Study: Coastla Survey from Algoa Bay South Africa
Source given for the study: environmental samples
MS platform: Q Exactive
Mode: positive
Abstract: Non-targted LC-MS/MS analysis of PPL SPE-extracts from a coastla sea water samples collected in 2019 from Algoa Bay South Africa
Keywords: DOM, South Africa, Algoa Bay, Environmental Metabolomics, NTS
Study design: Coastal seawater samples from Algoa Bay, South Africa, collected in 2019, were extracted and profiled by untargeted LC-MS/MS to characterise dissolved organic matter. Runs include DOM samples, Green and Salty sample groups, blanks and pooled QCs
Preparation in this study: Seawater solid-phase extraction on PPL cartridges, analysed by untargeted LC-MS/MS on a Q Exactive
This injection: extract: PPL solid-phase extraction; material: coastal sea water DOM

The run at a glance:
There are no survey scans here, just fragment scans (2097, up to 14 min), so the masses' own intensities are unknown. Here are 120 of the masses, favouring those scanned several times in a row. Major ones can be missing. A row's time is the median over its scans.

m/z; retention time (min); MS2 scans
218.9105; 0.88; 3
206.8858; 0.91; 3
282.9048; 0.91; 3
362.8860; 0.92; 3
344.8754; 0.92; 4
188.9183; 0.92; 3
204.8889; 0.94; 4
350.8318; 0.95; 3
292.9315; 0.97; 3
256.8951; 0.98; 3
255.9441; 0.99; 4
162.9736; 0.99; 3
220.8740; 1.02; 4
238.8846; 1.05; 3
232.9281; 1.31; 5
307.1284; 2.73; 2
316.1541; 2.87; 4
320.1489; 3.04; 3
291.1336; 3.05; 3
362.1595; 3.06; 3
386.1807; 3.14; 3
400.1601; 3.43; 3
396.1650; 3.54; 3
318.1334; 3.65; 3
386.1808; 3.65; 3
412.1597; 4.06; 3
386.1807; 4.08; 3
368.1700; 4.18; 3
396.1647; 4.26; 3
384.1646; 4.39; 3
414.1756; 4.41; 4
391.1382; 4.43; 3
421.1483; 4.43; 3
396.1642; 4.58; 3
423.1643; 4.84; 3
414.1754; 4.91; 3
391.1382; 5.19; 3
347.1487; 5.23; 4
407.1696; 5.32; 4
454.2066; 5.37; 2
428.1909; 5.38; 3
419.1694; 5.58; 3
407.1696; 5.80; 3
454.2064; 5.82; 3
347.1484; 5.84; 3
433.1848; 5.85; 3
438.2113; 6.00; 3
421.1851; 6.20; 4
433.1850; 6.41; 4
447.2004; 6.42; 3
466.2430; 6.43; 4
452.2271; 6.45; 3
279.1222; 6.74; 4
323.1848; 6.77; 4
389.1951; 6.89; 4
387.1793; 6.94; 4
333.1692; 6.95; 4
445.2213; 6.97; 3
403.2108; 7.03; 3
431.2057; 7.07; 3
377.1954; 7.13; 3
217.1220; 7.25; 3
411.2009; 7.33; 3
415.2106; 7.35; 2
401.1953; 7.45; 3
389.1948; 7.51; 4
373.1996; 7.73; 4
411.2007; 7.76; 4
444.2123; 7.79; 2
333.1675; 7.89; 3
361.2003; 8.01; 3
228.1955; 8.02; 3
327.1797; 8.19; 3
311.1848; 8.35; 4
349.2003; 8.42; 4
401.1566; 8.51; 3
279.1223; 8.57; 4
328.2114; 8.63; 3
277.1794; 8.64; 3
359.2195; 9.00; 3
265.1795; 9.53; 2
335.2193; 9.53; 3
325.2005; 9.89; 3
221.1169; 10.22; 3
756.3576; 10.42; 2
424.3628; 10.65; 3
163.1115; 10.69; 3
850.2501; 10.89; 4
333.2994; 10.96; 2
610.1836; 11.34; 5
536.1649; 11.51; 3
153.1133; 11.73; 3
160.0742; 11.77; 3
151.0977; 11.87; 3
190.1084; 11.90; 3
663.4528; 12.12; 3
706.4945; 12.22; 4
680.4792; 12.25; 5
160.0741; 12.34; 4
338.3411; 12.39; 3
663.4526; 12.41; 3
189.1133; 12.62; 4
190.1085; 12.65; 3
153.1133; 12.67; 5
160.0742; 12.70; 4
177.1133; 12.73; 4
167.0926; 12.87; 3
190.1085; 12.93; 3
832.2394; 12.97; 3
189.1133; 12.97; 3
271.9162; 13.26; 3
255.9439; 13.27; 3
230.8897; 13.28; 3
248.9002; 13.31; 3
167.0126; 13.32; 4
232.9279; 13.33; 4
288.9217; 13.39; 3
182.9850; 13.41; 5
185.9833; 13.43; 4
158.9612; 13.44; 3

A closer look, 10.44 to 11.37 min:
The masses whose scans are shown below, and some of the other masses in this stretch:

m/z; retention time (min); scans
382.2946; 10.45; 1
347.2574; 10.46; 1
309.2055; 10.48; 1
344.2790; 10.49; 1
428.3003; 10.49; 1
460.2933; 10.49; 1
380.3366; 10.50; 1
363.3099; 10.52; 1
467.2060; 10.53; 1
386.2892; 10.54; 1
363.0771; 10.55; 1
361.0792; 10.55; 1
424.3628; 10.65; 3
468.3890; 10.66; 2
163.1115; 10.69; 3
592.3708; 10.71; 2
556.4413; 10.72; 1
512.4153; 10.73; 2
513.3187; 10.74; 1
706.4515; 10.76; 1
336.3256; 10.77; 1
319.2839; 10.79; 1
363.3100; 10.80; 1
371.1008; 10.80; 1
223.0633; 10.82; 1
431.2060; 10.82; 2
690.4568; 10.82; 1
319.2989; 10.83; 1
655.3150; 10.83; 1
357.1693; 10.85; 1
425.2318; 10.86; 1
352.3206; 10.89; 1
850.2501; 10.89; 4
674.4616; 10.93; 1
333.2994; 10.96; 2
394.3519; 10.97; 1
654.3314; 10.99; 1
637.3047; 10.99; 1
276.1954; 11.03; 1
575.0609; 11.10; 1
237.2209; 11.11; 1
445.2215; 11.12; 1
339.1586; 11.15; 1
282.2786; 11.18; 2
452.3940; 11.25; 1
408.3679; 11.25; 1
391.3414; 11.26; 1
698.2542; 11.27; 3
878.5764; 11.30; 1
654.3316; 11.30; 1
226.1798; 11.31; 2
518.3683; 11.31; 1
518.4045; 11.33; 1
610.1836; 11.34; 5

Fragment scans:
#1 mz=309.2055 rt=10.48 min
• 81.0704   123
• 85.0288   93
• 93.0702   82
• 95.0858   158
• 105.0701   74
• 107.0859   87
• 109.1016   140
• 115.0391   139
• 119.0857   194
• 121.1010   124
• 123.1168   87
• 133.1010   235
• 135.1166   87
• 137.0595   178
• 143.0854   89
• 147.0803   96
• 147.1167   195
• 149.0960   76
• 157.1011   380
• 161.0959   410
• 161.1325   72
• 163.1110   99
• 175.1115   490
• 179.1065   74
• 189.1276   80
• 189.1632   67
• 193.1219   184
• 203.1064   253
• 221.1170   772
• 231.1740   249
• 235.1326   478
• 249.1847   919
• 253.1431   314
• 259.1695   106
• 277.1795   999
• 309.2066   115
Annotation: Tentative composition C18H29O4+.
Peaks:
309.2066: C18H29O4+ precursor
277.1795: C17H25O3+ loss of CH4O
259.1695: C17H23O2+
253.1431: C14H21O4+ loss of C4H8
249.1847: C16H25O2+ loss of C2H4O2
235.1326: C14H19O3+ loss of C4H10O
231.1740: C16H23O+ loss of C2H6O3
221.1170: C13H17O3+ loss of C5H12O
193.1219: C12H17O2+
189.1632: C14H21+
189.1276: C13H17O+
179.1065: C11H15O2+
175.1115: C12H15O+
161.1325: C12H17+
157.1011: C12H13+
149.0960: C10H13O+
147.1167: C11H15+
147.0803: C10H11O+
143.0854: C11H11+
137.0595: C8H9O2+
135.1166: C10H15+
123.1168: C9H15+
121.1010: C9H13+
119.0857: C9H11+
115.0391: C5H7O3+
109.1016: C8H13+
107.0859: C8H11+
105.0701: C8H9+
95.0858: C7H11+
93.0702: C7H9+
85.0288: C4H5O2+
81.0704: C6H9+

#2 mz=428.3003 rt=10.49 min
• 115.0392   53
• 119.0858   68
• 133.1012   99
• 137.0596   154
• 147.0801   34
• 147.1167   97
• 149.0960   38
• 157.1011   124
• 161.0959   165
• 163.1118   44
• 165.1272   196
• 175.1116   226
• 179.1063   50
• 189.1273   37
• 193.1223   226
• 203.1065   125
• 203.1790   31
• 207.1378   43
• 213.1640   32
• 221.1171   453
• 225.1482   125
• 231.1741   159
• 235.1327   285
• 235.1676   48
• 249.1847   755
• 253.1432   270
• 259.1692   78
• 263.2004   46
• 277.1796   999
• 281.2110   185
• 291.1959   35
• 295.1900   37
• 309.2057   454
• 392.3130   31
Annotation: Likely formula C23H38O6 ([M+NH4]+, ion C23H42NO6+).
Peaks:
309.2057: C18H29O4+
281.2110: C17H29O3+
263.2004: C17H27O2+
253.1432: C14H21O4+
249.1847: C16H25O2+
235.1327: C14H19O3+
231.1741: C16H23O+
225.1482: C13H21O3+
221.1171: C13H17O3+
207.1378: C13H19O2+
203.1065: C13H15O2+
193.1223: C12H17O2+
179.1063: C11H15O2+
175.1116: C12H15O+
165.1272: C11H17O+
163.1118: C11H15O+
157.1011: C12H13+
147.1167: C11H15+
137.0596: C8H9O2+
119.0858: C9H11+
115.0392: C5H7O3+

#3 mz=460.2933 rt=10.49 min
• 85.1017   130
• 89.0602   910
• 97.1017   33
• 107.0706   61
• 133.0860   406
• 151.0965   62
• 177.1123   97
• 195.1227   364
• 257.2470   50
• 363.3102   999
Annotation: [M+NH4]+ of C20H42O8S; probably CCCCCCCCCCCCOCCOCCOCCOCCOS(=O)(=O)O or a near isomer. Likely class: Organic sulfuric acids and derivatives.
Peaks:
363.3102: C20H43O5+ loss of H3NO3S
257.2470: C16H33O2+
195.1227: C8H19O5+
177.1123: C8H17O4+
151.0965: C6H15O4+
107.0706: C4H11O3+
89.0602: C4H9O2+
85.1017: C6H13+

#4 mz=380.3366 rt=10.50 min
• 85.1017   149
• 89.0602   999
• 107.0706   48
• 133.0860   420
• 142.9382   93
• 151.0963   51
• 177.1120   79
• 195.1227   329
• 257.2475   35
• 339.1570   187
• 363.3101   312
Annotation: [M+NH4]+ of C20H42O5; probably 3,6,9,12-Tetraoxatetracosan-1-ol, CCCCCCCCCCCCOCCOCCOCCOCCO or a near isomer. Likely class: Organooxygen compounds.
Peaks:
363.3101: C20H43O5+ loss of NH3
195.1227: C8H19O5+
151.0963: C6H15O4+
107.0706: C4H11O3+
85.1017: C6H13+

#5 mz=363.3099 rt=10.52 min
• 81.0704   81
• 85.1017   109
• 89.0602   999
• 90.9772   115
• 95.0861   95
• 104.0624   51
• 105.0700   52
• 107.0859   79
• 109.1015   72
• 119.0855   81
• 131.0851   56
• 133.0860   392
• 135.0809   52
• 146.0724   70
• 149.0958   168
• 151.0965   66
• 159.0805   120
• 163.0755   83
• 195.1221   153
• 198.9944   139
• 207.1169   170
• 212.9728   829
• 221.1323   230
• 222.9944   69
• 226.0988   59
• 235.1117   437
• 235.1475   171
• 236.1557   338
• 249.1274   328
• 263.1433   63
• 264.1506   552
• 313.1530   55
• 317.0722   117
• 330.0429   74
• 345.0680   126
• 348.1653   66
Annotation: Comes out with scan 4, and together they fit one molecule, C20H42O5, as [M+NH4]+ there and [M+H]+ here. [M+H]+ of C20H42O5; a weak lead is 3,6,9,12-Tetraoxatetracosan-1-ol, CCCCCCCCCCCCOCCOCCOCCOCCO or something close to it. Much of the strong signal is not assigned to this ion.

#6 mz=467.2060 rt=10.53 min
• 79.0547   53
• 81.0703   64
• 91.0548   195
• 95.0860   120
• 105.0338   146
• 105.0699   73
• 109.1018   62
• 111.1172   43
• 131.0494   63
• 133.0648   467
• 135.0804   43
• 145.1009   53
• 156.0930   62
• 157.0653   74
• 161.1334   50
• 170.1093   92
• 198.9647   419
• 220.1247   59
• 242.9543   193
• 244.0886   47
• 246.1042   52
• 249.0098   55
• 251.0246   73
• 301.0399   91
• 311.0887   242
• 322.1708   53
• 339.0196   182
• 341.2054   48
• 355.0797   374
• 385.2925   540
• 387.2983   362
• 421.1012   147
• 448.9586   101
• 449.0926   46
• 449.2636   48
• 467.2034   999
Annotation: By mass alone: 145.1009 C11H13+, 111.1172 C8H15+, 109.1018 C8H13+, 105.0699 C8H9+, 95.0860 C7H11+, 91.0548 C7H7+, 81.0703 C6H9+, 79.0547 C6H7+. Commonly read as 91.0548 (benzyl or tropylium), though other structures fit.

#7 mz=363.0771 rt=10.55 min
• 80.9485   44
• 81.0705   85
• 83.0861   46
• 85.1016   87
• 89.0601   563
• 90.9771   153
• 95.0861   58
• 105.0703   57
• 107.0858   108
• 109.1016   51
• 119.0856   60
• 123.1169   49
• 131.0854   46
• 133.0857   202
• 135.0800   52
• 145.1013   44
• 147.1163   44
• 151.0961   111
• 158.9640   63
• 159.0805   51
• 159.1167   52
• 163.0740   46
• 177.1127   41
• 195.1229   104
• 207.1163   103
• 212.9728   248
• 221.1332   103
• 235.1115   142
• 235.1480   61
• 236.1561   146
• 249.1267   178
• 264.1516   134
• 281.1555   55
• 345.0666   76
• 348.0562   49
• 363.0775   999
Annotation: Losses from the precursor: H2O to 345.0666. By mass alone: 159.1167 C12H15+, 145.1013 C11H13+, 131.0854 C10H11+, 123.1169 C9H15+, 119.0856 C9H11+, 109.1016 C8H13+, 107.0858 C8H11+, 105.0703 C8H9+, 95.0861 C7H11+, 89.0601 C4H9O2+, 85.1016 C6H13+, 83.0861 C6H11+, 81.0705 C6H9+. Commonly read as 89.0601 (polyethylene glycol unit), though other structures fit.

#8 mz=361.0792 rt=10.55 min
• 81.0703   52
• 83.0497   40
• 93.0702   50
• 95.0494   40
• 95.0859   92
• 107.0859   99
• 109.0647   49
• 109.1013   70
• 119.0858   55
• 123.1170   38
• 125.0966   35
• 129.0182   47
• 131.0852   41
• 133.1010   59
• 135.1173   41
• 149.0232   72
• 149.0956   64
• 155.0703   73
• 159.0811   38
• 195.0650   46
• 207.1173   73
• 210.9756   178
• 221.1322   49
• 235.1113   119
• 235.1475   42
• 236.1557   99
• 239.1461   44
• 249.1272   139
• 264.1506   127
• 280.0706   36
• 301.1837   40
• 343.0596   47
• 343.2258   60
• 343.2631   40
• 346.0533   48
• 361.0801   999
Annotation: Tentative composition C19H22BrO2+.
Peaks:
361.0801: C19H22BrO2+ precursor
264.1506: C19H20O+•
249.1272: C18H17O+
236.1557: C18H20+•
235.1113: C17H15O+
221.1322: C17H17+
210.9756: C9H8BrO+
207.1173: C16H15+
159.0811: C11H11O+
149.0956: C10H13O+
135.1173: C10H15+
131.0852: C10H11+
125.0966: C8H13O+
123.1170: C9H15+
119.0858: C9H11+
109.1013: C8H13+
109.0647: C7H9O+
107.0859: C8H11+
95.0859: C7H11+
95.0494: C6H7O+
93.0702: C7H9+
83.0497: C5H7O+
81.0703: C6H9+

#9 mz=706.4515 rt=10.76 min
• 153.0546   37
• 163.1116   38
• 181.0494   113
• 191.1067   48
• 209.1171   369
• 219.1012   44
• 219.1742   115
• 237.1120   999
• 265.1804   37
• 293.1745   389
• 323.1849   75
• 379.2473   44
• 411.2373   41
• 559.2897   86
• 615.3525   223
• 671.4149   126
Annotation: Tentative composition C39H64NO10+.
Peaks:
671.4149: C39H59O9+ loss of H2O + NH3
411.2373: C22H35O7+
379.2473: C22H35O5+
323.1849: C18H27O5+
293.1745: C17H25O4+
237.1120: C13H17O4+
219.1742: C15H23O+
219.1012: C13H15O3+
209.1171: C12H17O3+
191.1067: C12H15O2+
181.0494: C9H9O4+

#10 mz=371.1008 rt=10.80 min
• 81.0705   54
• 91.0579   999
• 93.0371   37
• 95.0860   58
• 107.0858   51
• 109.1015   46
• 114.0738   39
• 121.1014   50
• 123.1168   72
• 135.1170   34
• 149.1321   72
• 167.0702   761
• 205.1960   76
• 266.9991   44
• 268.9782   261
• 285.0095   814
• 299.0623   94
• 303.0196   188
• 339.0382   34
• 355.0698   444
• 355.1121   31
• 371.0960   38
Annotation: By mass alone: 123.1168 C9H15+, 107.0858 C8H11+, 95.0860 C7H11+, 81.0705 C6H9+.

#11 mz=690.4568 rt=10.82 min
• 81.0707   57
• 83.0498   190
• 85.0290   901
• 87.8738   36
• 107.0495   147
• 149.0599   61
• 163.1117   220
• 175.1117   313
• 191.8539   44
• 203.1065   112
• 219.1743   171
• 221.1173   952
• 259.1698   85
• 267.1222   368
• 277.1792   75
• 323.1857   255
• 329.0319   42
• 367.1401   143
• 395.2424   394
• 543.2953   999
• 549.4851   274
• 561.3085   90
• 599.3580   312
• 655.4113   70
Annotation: Likely formula C39H60O9 ([M+NH4]+, ion C39H64NO9+).
Peaks:
561.3085: C31H45O9+
395.2424: C22H35O6+
367.1401: C18H23O8+
323.1857: C18H27O5+
267.1222: C14H19O5+
259.1698: C17H23O2+
221.1173: C13H17O3+
219.1743: C15H23O+
203.1065: C13H15O2+
175.1117: C12H15O+
163.1117: C11H15O+
149.0599: C9H9O2+
107.0495: C7H7O+
85.0290: C4H5O2+
83.0498: C5H7O+
81.0707: C6H9+

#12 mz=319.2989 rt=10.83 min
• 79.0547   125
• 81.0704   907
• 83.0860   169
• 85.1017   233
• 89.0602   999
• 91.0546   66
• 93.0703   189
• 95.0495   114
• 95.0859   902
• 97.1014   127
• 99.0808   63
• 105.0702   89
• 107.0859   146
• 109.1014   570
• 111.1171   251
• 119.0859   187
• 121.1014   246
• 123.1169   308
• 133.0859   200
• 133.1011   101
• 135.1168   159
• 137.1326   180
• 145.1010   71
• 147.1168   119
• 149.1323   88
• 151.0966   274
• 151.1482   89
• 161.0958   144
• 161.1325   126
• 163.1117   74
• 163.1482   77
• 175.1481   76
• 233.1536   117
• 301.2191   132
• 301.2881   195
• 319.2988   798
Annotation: Tentative composition C22H39O+.
Peaks:
319.2988: C22H39O+ precursor
175.1481: C13H19+
163.1482: C12H19+
163.1117: C11H15O+
161.1325: C12H17+
151.1482: C11H19+
149.1323: C11H17+
147.1168: C11H15+
145.1010: C11H13+
137.1326: C10H17+
135.1168: C10H15+
123.1169: C9H15+
121.1014: C9H13+
119.0859: C9H11+
111.1171: C8H15+
109.1014: C8H13+
107.0859: C8H11+
105.0702: C8H9+
99.0808: C6H11O+
97.1014: C7H13+
95.0859: C7H11+
95.0495: C6H7O+
93.0703: C7H9+
91.0546: C7H7+
85.1017: C6H13+
83.0860: C6H11+
81.0704: C6H9+
79.0547: C6H7+

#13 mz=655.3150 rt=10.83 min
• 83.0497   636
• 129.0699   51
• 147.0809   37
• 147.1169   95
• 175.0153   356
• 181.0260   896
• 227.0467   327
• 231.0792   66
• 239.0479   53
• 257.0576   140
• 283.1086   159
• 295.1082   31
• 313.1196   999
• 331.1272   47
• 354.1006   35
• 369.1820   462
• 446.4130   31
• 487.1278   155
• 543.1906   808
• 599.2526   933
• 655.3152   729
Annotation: Tentative composition C33H53O9P2+.
Chance of each structure for C33H52O9P2 [M+H]+:
CC(C)(C)c1ccc(OP(=O)(O)OCC2(CO)COP(=O)(Oc3ccc(C(C)(C)C)cc3C(C)(C)C)OC2)c(C(C)(C)C)c1 (in silico) 0.13
not listed 0.87
Peaks:
655.3152: C33H53O9P2+ precursor
599.2526: C29H45O9P2+ loss of C4H8
543.1906: C25H37O9P2+
487.1278: C21H29O9P2+
369.1820: C19H30O5P+
313.1196: C15H22O5P+
257.0576: C11H14O5P+
239.0479: C11H12O4P+
231.0792: C10H16O4P+
227.0467: C10H12O4P+
181.0260: C5H10O5P+
175.0153: C6H8O4P+
147.1169: C11H15+
129.0699: C10H9+
83.0497: C5H7O+

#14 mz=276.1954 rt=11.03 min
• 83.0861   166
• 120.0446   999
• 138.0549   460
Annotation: Tentatively Menthyl anthranilate, CC1CCC(C(C)C)C(OC(=O)c2ccccc2N)C1 (C17H25NO2, [M+H]+). Likely class: Prenol lipids.
Chance of each structure for C17H25NO2 [M+H]+:
Menthyl anthranilate, CC1CCC(C(C)C)C(OC(=O)c2ccccc2N)C1 0.69
Citronellyl anthranilate, CC(C)=CCCC(C)CCOC(=O)c1ccccc1N 0.15
not listed 0.16
Peaks:
138.0549: C7H8NO2+
120.0446: C7H6NO+
83.0861: C6H11+

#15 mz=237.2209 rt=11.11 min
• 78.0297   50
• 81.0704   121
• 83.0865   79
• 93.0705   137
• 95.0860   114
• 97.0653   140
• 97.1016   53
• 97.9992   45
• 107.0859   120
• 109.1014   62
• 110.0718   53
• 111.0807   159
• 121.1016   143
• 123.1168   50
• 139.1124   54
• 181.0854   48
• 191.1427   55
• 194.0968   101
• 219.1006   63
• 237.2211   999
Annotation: Likely formula C16H28O ([M+H]+, ion C16H29O+).
Chance of each structure for C16H28O [M+H]+:
Ambroxide, CC1(C)CCCC2(C)C1CCC1(C)OCCC12 0.29
not listed 0.71
Peaks:
237.2211: C16H29O+ precursor
139.1124: C9H15O+ loss of C7H14
123.1168: C9H15+
121.1016: C9H13+
111.0807: C7H11O+
109.1014: C8H13+
107.0859: C8H11+
97.1016: C7H13+
97.0653: C6H9O+
95.0860: C7H11+
93.0705: C7H9+
83.0865: C6H11+
81.0704: C6H9+

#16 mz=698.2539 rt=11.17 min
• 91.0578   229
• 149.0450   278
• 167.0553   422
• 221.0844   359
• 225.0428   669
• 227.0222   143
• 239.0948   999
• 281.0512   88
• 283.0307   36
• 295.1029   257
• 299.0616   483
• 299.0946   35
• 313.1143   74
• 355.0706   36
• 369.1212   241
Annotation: Reads as siloxane background ion.

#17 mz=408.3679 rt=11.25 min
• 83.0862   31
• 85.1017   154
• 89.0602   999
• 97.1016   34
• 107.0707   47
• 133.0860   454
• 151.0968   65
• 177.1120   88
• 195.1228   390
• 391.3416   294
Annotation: [M+NH4]+ of C22H46O5; a weak lead is 2-[2-[2-(2-tetradecoxyethoxy)ethoxy]ethoxy]ethanol, CCCCCCCCCCCCCCOCCOCCOCCOCCO or something close to it. Likely class: Organooxygen compounds.
Peaks:
391.3416: C22H47O5+ loss of NH3
195.1228: C8H19O5+
151.0968: C6H15O4+
107.0707: C4H11O3+
85.1017: C6H13+

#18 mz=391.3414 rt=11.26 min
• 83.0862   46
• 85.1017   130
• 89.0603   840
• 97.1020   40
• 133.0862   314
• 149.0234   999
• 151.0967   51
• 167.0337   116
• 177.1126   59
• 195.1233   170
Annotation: Appears at about the same time as scan 17, and together they fit one molecule, C22H46O5, as [M+NH4]+ there and [M+H]+ here. So this ion is probably C22H47O5+.
Peaks:
195.1233: C8H19O5+
151.0967: C6H15O4+
97.1020: C7H13+
85.1017: C6H13+
83.0862: C6H11+

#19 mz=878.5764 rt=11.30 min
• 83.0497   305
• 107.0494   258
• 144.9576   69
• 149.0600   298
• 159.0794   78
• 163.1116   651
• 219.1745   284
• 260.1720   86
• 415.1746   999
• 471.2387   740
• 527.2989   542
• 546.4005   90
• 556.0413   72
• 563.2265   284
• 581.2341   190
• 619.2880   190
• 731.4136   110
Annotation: Likely formula C52H76O10 ([M+NH4]+, ion C52H80NO10+). Likely class: Benzene and substituted derivatives.
Peaks:
546.4005: C29H56NO8+
471.2387: C27H35O7+
415.1746: C23H27O7+
219.1745: C15H23O+
163.1116: C11H15O+
149.0600: C9H9O2+
107.0494: C7H7O+
83.0497: C5H7O+

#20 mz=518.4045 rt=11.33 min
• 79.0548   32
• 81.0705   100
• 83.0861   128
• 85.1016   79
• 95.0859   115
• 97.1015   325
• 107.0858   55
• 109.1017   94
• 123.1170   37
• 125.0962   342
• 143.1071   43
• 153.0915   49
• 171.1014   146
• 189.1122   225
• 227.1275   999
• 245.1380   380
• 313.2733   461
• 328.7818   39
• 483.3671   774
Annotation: Tentative composition C28H56NO7+.
Peaks:
313.2733: C19H37O3+
245.1380: C12H21O5+
227.1275: C12H19O4+
189.1122: C9H17O4+
171.1014: C9H15O3+
153.0915: C9H13O2+
143.1071: C8H15O2+
125.0962: C8H13O+
109.1017: C8H13+
107.0858: C8H11+
97.1015: C7H13+
95.0859: C7H11+
85.1016: C6H13+
83.0861: C6H11+
81.0705: C6H9+

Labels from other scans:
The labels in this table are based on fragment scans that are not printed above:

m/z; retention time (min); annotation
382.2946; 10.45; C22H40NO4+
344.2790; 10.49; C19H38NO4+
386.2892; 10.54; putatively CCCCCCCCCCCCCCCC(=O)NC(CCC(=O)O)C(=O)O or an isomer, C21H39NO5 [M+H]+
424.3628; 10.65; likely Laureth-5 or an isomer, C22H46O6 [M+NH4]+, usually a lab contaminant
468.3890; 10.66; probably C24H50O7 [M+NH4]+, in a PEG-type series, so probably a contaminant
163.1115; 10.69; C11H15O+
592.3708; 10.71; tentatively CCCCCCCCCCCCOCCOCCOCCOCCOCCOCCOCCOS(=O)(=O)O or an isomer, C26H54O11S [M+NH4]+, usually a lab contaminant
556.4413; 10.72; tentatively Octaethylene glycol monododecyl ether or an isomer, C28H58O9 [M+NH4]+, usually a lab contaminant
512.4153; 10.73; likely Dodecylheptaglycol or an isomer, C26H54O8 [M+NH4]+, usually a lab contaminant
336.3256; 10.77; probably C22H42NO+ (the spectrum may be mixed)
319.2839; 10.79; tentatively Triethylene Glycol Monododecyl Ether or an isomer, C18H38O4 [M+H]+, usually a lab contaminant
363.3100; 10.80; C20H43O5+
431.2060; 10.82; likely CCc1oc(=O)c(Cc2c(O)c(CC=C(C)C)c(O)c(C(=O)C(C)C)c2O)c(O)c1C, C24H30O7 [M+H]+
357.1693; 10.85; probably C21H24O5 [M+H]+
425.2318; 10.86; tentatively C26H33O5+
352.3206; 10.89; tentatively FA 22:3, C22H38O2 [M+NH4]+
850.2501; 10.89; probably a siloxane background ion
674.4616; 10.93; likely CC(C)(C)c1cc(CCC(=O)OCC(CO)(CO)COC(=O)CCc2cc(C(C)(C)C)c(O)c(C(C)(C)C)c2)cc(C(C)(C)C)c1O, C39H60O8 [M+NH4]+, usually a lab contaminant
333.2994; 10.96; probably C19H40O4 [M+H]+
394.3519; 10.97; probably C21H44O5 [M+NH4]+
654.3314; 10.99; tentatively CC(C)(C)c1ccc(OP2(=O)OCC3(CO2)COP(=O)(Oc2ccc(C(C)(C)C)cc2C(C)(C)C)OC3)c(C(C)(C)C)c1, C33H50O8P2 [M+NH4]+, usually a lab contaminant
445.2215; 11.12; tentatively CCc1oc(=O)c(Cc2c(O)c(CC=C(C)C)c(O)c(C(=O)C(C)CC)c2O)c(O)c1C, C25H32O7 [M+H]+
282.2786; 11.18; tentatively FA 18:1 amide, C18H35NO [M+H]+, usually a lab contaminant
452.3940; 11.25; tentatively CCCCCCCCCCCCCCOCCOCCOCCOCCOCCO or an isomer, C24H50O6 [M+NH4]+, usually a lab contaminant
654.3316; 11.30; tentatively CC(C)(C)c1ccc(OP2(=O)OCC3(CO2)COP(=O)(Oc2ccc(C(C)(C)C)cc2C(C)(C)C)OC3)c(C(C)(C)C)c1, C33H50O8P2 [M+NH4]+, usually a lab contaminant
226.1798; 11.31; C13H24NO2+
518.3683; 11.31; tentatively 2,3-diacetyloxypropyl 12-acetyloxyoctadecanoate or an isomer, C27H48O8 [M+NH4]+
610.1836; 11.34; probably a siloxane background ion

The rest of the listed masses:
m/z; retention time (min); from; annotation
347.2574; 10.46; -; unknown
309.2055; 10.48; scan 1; tentatively C18H29O4+
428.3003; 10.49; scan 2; probably C23H38O6 [M+NH4]+
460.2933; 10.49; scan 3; likely CCCCCCCCCCCCOCCOCCOCCOCCOS(=O)(=O)O or an isomer, C20H42O8S [M+NH4]+, usually a lab contaminant
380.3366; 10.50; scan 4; likely 3,6,9,12-Tetraoxatetracosan-1-ol or an isomer, C20H42O5 [M+NH4]+, usually a lab contaminant
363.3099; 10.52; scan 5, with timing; probably [M+H]+ of the molecule that gives 380.3366 (likely 3,6,9,12-Tetraoxatetracosan-1-ol or an isomer), usually a lab contaminant
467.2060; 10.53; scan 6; unknown
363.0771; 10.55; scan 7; unknown
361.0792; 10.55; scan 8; tentatively C19H22BrO2+
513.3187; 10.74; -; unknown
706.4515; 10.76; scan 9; tentatively C39H64NO10+
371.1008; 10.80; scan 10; unknown
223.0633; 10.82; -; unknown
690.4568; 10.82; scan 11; probably C39H60O9 [M+NH4]+
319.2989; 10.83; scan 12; tentatively C22H39O+
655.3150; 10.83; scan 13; tentatively C33H53O9P2+
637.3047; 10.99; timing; probably [M+H]+ of the molecule that gives 654.3314 (C33H50O8P2), usually a lab contaminant
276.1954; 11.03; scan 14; tentatively Menthyl anthranilate, C17H25NO2 [M+H]+
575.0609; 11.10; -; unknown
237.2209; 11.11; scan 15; probably C16H28O [M+H]+
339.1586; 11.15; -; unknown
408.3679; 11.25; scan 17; tentatively 2-[2-[2-(2-tetradecoxyethoxy)ethoxy]ethoxy]ethanol or an isomer, C22H46O5 [M+NH4]+, usually a lab contaminant
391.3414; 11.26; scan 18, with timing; probably [M+H]+ of the molecule that gives 408.3679 (C22H46O5), usually a lab contaminant
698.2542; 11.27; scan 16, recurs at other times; probably a siloxane background ion (perhaps background, or a peak's tail)
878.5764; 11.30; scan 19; probably C52H76O10 [M+NH4]+
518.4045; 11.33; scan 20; tentatively C28H56NO7+

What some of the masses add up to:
- At 10.50 min, 2 masses probably come from one molecule, likely 3,6,9,12-Tetraoxatetracosan-1-ol or an isomer (C20H42O5), usually a lab contaminant: 380.3366 [M+NH4]+ and 363.3099 [M+H]+.
- At 10.99 min, 2 masses probably come from one molecule, tentatively CC(C)(C)c1ccc(OP2(=O)OCC3(CO2)COP(=O)(Oc2ccc(C(C)(C)C)cc2C(C)(C)C)OC3)c(C(C)(C)C)c1 (C33H50O8P2), usually a lab contaminant: 654.3314 [M+NH4]+ and 637.3047 [M+H]+.
- At 11.25 min, 2 masses probably come from one molecule, tentatively 2-[2-[2-(2-tetradecoxyethoxy)ethoxy]ethoxy]ethanol or an isomer (C22H46O5), usually a lab contaminant: 408.3679 [M+NH4]+ and 391.3414 [M+H]+.